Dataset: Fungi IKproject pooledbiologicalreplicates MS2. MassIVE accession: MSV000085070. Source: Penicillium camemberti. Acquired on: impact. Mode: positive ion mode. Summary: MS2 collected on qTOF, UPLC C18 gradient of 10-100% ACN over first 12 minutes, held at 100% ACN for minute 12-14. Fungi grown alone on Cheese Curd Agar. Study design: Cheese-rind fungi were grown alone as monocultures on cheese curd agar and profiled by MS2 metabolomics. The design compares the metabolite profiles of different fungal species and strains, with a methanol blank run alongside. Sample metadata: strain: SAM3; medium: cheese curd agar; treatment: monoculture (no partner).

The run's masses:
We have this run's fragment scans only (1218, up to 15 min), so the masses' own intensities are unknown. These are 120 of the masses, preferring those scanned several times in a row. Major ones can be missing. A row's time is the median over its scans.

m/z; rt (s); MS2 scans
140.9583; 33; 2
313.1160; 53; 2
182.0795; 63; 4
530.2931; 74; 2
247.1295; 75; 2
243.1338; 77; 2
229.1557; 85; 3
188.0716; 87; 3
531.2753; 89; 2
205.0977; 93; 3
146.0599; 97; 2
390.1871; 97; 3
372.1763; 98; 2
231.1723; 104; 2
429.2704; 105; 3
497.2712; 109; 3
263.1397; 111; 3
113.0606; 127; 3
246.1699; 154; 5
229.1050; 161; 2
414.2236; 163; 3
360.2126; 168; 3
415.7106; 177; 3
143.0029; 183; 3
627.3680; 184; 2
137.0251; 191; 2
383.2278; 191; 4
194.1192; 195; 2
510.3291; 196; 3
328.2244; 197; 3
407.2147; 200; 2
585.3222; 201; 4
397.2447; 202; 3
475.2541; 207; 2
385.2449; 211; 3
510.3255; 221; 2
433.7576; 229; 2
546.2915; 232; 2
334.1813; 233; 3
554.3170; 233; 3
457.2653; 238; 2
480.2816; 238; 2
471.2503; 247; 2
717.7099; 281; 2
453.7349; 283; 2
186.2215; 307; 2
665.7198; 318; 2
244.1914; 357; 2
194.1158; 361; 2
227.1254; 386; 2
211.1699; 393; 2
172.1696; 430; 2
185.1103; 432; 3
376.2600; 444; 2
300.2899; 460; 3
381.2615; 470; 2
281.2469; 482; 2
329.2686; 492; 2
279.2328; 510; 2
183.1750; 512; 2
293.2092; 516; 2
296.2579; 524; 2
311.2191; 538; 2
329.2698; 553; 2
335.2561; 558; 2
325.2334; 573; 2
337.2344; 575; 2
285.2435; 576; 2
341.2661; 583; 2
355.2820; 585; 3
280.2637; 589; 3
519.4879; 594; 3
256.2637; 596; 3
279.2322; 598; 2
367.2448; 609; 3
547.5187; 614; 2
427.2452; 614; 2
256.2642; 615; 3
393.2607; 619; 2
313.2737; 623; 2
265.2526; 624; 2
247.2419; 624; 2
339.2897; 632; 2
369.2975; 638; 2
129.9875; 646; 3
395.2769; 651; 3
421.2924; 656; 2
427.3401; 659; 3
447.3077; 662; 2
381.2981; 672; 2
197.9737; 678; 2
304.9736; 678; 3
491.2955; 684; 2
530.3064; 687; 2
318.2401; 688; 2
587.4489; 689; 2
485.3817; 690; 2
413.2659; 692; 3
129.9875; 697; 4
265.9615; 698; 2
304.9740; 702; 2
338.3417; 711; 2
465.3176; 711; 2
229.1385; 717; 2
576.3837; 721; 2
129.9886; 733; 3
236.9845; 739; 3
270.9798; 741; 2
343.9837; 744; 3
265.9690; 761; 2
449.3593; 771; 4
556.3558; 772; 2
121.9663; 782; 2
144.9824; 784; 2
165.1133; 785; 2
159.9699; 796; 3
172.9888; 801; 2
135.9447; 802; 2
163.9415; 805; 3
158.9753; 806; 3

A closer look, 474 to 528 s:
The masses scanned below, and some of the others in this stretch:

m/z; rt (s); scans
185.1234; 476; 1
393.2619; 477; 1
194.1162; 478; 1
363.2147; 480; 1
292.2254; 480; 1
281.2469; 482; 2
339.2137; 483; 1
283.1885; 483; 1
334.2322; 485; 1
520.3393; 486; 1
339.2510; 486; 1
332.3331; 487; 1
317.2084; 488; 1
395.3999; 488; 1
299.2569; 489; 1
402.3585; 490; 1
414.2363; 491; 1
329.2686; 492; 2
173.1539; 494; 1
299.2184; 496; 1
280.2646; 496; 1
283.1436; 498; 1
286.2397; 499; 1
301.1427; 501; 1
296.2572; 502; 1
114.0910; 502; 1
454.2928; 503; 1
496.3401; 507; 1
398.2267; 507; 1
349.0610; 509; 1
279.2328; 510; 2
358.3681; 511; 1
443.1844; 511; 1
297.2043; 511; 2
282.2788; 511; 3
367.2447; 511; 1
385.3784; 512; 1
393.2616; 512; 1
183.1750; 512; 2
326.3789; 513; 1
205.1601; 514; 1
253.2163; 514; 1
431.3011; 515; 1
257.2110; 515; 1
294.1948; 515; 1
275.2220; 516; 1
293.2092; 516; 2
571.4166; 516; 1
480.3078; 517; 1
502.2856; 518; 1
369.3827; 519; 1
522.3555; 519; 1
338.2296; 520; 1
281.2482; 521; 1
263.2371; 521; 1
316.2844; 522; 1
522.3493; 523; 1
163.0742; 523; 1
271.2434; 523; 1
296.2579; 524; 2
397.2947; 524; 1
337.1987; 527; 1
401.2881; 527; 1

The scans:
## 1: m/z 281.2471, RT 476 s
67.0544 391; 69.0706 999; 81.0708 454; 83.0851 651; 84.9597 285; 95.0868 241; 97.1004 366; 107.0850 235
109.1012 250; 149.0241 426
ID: Composition C18H33O2+; not identified further. Much of the strong signal is not assigned to this ion.

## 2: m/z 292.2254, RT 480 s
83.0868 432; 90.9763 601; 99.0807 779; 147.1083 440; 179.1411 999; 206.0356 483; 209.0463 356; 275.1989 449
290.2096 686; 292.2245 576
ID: Losses from the precursor: NH3 to 275.1989. Fragments with one fitting formula: 83.0868 C6H11+.

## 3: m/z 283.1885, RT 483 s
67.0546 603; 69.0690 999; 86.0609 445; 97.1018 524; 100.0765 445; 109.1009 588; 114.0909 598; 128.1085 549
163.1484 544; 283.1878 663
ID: Tentative composition C16H27O4+. The call may need more than this one scan.

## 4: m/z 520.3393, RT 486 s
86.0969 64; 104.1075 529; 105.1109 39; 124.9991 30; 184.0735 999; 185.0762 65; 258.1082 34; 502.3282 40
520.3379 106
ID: lysophosphatidylcholine; LPC 18:2; C26H50NO7P; [M+H]+.
Peaks:
- 86.0969 C5H12N+
- 104.1075 C5H14NO+
- 184.0735 C5H15NO4P+
- 502.3282 C26H49NO6P+ (loss of H2O)
- 520.3379 C26H51NO7P+ precursor

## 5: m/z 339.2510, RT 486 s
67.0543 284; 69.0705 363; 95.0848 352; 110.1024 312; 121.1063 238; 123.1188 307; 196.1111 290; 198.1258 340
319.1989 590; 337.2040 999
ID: Fragments with one fitting formula: 69.0705 C5H9+, 67.0543 C5H7+.

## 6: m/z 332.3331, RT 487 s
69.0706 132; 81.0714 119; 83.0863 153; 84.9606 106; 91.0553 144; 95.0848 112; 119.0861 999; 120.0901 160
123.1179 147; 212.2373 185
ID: Fragments with one fitting formula: 123.1179 C9H15+, 119.0861 C9H11+, 91.0553 C7H7+, 83.0863 C6H11+, 69.0706 C5H9+. Ranked ion formulas (unconfirmed): C23H42N+ 0.47.

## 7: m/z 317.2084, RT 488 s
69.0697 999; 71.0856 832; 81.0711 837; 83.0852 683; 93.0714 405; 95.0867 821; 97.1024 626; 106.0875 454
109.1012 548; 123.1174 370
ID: Fragments with one fitting formula: 123.1174 C9H15+, 109.1012 C8H13+, 106.0875 C4H12NO2+, 97.1024 C7H13+, 95.0867 C7H11+, 83.0852 C6H11+, 81.0711 C6H9+, 71.0856 C5H11+, 69.0697 C5H9+. Ranked ion formulas (unconfirmed): C15H29N2O5+ 0.15.

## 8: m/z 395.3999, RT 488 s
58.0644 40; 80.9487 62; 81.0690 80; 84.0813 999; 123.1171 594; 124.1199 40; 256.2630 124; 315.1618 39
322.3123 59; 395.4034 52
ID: Tentatively N-(2,2,6,6-tetramethylpiperidin-4-yl)hexadecanamide, CCCCCCCCCCCCCCCC(=O)NC1CC(C)(C)NC(C)(C)C1 or a related isomer (C25H50N2O, [M+H]+).
Peaks:
- 84.0813 C5H10N+
- 123.1171 C9H15+
- 256.2630 C16H34NO+
- 322.3123 C21H40NO+ (loss of C4H11N)
- 395.4034 C25H51N2O+ precursor

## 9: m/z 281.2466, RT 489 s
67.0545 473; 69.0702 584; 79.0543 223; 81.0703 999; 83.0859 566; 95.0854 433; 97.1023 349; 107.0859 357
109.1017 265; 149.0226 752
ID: Tentative composition C18H33O2+.
Peaks:
- 67.0545 C5H7+
- 69.0702 C5H9+
- 79.0543 C6H7+
- 81.0703 C6H9+
- 83.0859 C6H11+
- 95.0854 C7H11+
- 97.1023 C7H13+
- 107.0859 C8H11+
- 109.1017 C8H13+

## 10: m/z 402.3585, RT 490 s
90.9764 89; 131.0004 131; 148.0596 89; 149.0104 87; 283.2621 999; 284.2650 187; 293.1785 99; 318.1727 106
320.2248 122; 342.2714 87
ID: Tentative composition C23H48NO4+.

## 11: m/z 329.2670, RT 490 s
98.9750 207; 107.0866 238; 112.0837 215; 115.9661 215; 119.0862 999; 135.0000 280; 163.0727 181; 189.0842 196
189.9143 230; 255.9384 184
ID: Fragments with one fitting formula: 119.0862 C9H11+, 107.0866 C8H11+. Ranked ion formulas (unconfirmed): C19H37O4+ 0.10.

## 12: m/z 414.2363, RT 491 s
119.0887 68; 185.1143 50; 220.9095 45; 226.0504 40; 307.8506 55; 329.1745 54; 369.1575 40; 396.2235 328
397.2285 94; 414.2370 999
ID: Ranked ion formulas (unconfirmed): C17H36NO10+ 0.11.

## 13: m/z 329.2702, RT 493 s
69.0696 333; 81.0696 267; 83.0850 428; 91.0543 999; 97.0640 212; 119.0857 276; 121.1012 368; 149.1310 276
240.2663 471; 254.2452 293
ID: Fragments with one fitting formula: 121.1012 C9H13+, 119.0857 C9H11+, 91.0543 C7H7+, 83.0850 C6H11+, 81.0696 C6H9+, 69.0696 C5H9+.

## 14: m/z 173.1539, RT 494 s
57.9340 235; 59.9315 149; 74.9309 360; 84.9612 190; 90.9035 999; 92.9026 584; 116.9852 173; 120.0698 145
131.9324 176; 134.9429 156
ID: Tentative composition C10H21O2+. Much of the strong signal is not assigned to this ion.

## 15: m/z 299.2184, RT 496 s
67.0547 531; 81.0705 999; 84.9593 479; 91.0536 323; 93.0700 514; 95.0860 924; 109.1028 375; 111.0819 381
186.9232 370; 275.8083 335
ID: Fragments with one fitting formula: 111.0819 C7H11O+, 95.0860 C7H11+, 93.0700 C7H9+, 81.0705 C6H9+, 67.0547 C5H7+.

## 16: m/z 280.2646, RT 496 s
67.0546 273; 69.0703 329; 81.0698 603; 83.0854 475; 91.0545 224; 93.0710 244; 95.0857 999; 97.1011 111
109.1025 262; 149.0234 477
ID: Tentative composition C18H34NO+. A better scan would help confirm this.
Peaks:
- 67.0546 C5H7+
- 69.0703 C5H9+
- 81.0698 C6H9+
- 83.0854 C6H11+
- 91.0545 C7H7+
- 93.0710 C7H9+
- 95.0857 C7H11+
- 97.1011 C7H13+
- 109.1025 C8H13+

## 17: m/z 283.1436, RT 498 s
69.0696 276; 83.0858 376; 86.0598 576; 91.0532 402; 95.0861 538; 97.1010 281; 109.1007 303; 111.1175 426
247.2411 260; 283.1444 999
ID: Fragments with one fitting formula: 111.1175 C8H15+, 97.1010 C7H13+, 95.0861 C7H11+, 86.0598 C4H8NO+, 83.0858 C6H11+, 69.0696 C5H9+. Ranked ion formulas (unconfirmed): C17H19N2O2+ 0.48.

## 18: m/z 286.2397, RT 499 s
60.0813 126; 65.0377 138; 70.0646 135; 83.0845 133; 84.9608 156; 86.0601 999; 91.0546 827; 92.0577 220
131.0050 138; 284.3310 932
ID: Fragments with one fitting formula: 86.0601 C4H8NO+, 70.0646 C4H8N+, 60.0813 C3H10N+.

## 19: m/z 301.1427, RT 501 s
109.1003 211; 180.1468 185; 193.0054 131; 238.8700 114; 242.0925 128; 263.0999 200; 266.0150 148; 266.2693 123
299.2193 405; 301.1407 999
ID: Not annotated.

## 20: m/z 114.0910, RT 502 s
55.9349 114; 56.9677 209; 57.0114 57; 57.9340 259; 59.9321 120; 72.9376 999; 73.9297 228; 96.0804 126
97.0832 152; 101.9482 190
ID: Ion C6H12NO+, likely [M+H]+ of C6H11NO; structure open. Much of the strong signal is not assigned to this ion.

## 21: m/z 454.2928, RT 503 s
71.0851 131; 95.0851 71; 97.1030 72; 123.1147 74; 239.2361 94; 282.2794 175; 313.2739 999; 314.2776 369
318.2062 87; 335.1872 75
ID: lysophosphatidylethanolamine; LPE 16:0; C21H44NO7P; [M+H]+.
Peaks:
- 71.0851 C5H11+
- 95.0851 C7H11+
- 282.2794 C18H36NO+
- 313.2739 C19H37O3+
- 318.2062 C19H28NO3+

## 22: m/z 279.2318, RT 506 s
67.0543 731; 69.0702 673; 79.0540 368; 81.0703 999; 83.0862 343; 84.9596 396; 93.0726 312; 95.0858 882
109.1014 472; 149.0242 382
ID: Fragments with one fitting formula: 109.1014 C8H13+, 95.0858 C7H11+, 83.0862 C6H11+, 81.0703 C6H9+, 79.0540 C6H7+, 69.0702 C5H9+, 67.0543 C5H7+.

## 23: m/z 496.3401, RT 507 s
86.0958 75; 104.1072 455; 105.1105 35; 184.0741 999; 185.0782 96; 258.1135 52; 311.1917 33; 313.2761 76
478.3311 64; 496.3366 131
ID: lysophosphatidylcholine; LPC 16:0; C24H50NO7P; [M+H]+.
Peaks:
- 86.0958 C5H12N+
- 104.1072 C5H14NO+
- 184.0741 C5H15NO4P+
- 313.2761 C19H37O3+
- 478.3311 C24H49NO6P+ (loss of H2O)
- 496.3366 C24H51NO7P+ precursor

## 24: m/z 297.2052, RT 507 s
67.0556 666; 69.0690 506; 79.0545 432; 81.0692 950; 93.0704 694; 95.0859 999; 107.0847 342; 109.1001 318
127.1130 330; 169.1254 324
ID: Tentative composition C17H29O4+.

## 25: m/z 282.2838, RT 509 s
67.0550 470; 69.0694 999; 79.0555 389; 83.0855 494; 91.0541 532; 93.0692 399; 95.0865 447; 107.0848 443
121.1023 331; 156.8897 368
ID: Fragments with one fitting formula: 79.0555 C6H7+, 69.0694 C5H9+, 67.0550 C5H7+.

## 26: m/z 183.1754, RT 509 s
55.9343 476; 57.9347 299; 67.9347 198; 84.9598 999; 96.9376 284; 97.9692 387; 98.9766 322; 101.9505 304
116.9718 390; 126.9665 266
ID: Tentative composition C12H23O+. A better scan would help confirm this. Much of the strong signal is not assigned to this ion.

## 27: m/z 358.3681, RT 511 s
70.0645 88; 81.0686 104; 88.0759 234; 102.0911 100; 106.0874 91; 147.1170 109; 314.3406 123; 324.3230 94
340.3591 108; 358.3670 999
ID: Composition C22H48NO2+; not identified further.

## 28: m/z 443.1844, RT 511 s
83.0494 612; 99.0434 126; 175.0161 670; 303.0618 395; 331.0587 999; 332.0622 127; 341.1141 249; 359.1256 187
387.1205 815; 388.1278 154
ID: No annotation.

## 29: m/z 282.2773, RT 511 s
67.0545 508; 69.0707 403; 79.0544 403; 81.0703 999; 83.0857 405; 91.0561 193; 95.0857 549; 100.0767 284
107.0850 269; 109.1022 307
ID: Fragments with one fitting formula: 95.0857 C7H11+, 83.0857 C6H11+, 81.0703 C6H9+, 79.0544 C6H7+, 69.0707 C5H9+, 67.0545 C5H7+.

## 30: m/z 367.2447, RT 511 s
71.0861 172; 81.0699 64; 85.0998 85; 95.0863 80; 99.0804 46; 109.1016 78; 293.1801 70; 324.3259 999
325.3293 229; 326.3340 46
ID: Fragments with one fitting formula: 109.1016 C8H13+, 95.0863 C7H11+, 81.0699 C6H9+, 71.0861 C5H11+.

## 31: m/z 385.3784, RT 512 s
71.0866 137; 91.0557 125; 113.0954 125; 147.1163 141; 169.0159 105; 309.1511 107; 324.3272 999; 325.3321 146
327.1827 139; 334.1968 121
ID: Fragments with one fitting formula: 71.0866 C5H11+. Ranked ion formulas (unconfirmed): C23H49N2O2+ 0.17.

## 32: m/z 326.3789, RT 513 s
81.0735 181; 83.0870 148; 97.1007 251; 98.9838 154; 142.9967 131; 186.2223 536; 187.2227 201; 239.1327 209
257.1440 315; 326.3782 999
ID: Tentative composition C22H48N+. Much of the strong signal is not assigned to this ion.

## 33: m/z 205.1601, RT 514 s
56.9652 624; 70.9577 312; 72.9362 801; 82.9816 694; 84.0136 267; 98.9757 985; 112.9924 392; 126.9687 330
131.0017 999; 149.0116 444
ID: Not annotated.

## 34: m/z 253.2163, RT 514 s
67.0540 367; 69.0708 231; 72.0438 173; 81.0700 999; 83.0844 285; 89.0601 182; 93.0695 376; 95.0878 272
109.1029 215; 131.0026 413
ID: Composition C16H29O2+; not identified further. Much of the strong signal is not assigned to this ion.

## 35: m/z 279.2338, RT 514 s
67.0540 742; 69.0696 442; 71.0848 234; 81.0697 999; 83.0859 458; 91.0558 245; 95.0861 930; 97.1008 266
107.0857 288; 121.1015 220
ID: Level 4: C18H31O2+.
Peaks:
- 67.0540 C5H7+
- 69.0696 C5H9+
- 71.0848 C5H11+
- 81.0697 C6H9+
- 83.0859 C6H11+
- 95.0861 C7H11+
- 97.1008 C7H13+
- 107.0857 C8H11+
- 121.1015 C9H13+

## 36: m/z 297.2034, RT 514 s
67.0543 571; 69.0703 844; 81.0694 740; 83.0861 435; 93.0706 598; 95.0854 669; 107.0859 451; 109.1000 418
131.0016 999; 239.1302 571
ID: Composition C15H30NaO4+; not identified further. This ion alone may not settle the call.
Peaks:
- 67.0543 C5H7+
- 69.0703 C5H9+
- 81.0694 C6H9+
- 83.0861 C6H11+
- 93.0706 C7H9+
- 95.0854 C7H11+
- 107.0859 C8H11+

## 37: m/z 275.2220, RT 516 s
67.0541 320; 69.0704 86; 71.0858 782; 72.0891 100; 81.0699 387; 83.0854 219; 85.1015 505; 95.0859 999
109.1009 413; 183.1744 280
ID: Probably MG 12:0, C15H30O4, as [M+H]+.
Peaks:
- 67.0541 C5H7+
- 69.0704 C5H9+
- 71.0858 C5H11+
- 81.0699 C6H9+
- 83.0854 C6H11+
- 85.1015 C6H13+
- 95.0859 C7H11+
- 109.1009 C8H13+
- 183.1744 C12H23O+ (loss of C3H8O3)

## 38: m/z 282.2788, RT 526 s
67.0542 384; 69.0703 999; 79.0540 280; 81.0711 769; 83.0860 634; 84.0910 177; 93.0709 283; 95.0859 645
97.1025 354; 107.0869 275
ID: Composition C18H36NO+; not identified further.
Peaks:
- 67.0542 C5H7+
- 69.0703 C5H9+
- 79.0540 C6H7+
- 81.0711 C6H9+
- 83.0860 C6H11+
- 93.0709 C7H9+
- 95.0859 C7H11+
- 97.1025 C7H13+
- 107.0869 C8H11+

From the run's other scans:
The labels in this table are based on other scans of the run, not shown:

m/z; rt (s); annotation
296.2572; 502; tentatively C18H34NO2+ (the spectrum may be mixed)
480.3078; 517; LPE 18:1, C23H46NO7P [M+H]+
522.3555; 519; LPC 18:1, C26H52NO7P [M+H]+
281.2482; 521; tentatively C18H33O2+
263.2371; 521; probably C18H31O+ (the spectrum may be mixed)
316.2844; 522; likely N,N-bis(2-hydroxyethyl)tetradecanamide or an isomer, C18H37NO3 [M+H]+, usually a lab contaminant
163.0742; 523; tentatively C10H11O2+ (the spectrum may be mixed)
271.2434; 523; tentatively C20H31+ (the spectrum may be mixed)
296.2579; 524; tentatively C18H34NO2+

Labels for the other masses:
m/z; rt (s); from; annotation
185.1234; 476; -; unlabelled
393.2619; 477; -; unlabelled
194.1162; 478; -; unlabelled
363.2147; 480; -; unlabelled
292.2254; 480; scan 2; unlabelled
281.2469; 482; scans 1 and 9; probably C18H33O2+ (the spectrum may be mixed)
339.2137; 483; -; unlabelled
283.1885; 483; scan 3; tentatively C16H27O4+
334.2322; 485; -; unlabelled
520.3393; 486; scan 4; LPC 18:2, C26H50NO7P [M+H]+
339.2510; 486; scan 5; unlabelled
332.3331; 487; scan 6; unlabelled
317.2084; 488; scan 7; unlabelled
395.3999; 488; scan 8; tentatively N-(2,2,6,6-tetramethylpiperidin-4-yl)hexadecanamide or an isomer, C25H50N2O [M+H]+, usually a lab contaminant
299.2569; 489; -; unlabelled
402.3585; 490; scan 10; tentatively C23H48NO4+
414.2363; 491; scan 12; unlabelled
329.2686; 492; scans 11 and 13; unlabelled
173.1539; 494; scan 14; tentatively C10H21O2+ (the spectrum may be mixed)
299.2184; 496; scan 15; unlabelled
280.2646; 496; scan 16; tentatively C18H34NO+
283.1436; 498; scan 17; unlabelled
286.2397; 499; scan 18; unlabelled
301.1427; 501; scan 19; unlabelled
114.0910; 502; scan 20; probably C6H11NO [M+H]+ (the spectrum may be mixed)
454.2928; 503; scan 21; LPE 16:0, C21H44NO7P [M+H]+
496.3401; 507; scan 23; LPC 16:0, C24H50NO7P [M+H]+
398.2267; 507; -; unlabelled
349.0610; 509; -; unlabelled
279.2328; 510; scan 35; C18H31O2+
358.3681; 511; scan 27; probably C22H48NO2+
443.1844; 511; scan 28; unlabelled
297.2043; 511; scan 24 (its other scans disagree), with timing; tentatively C17H29O4+, though it may just be [M+Na]+ of the molecule that gives 275.2220 (likely MG 12:0)
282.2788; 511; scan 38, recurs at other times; C18H36NO+ (perhaps background, or a peak's tail)
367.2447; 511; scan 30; unlabelled
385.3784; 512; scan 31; unlabelled
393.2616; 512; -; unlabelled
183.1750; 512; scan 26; tentatively C12H23O+ (the spectrum may be mixed)
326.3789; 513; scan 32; tentatively C22H48N+ (the spectrum may be mixed)
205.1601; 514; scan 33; unlabelled
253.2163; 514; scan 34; probably C16H29O2+ (the spectrum may be mixed)
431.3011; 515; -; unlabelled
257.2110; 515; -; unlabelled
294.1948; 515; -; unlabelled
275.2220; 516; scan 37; likely MG 12:0, C15H30O4 [M+H]+
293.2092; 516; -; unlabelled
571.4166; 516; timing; probably [2M+Na]+ of the molecule that gives 275.2220 (likely MG 12:0)
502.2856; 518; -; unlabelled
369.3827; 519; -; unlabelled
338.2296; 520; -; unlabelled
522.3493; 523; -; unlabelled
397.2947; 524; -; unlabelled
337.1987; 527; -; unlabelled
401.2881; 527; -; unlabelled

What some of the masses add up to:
- At 516 s, 2 masses probably come from one molecule, likely MG 12:0 (C15H30O4): 275.2220 [M+H]+ and 571.4166 [2M+Na]+.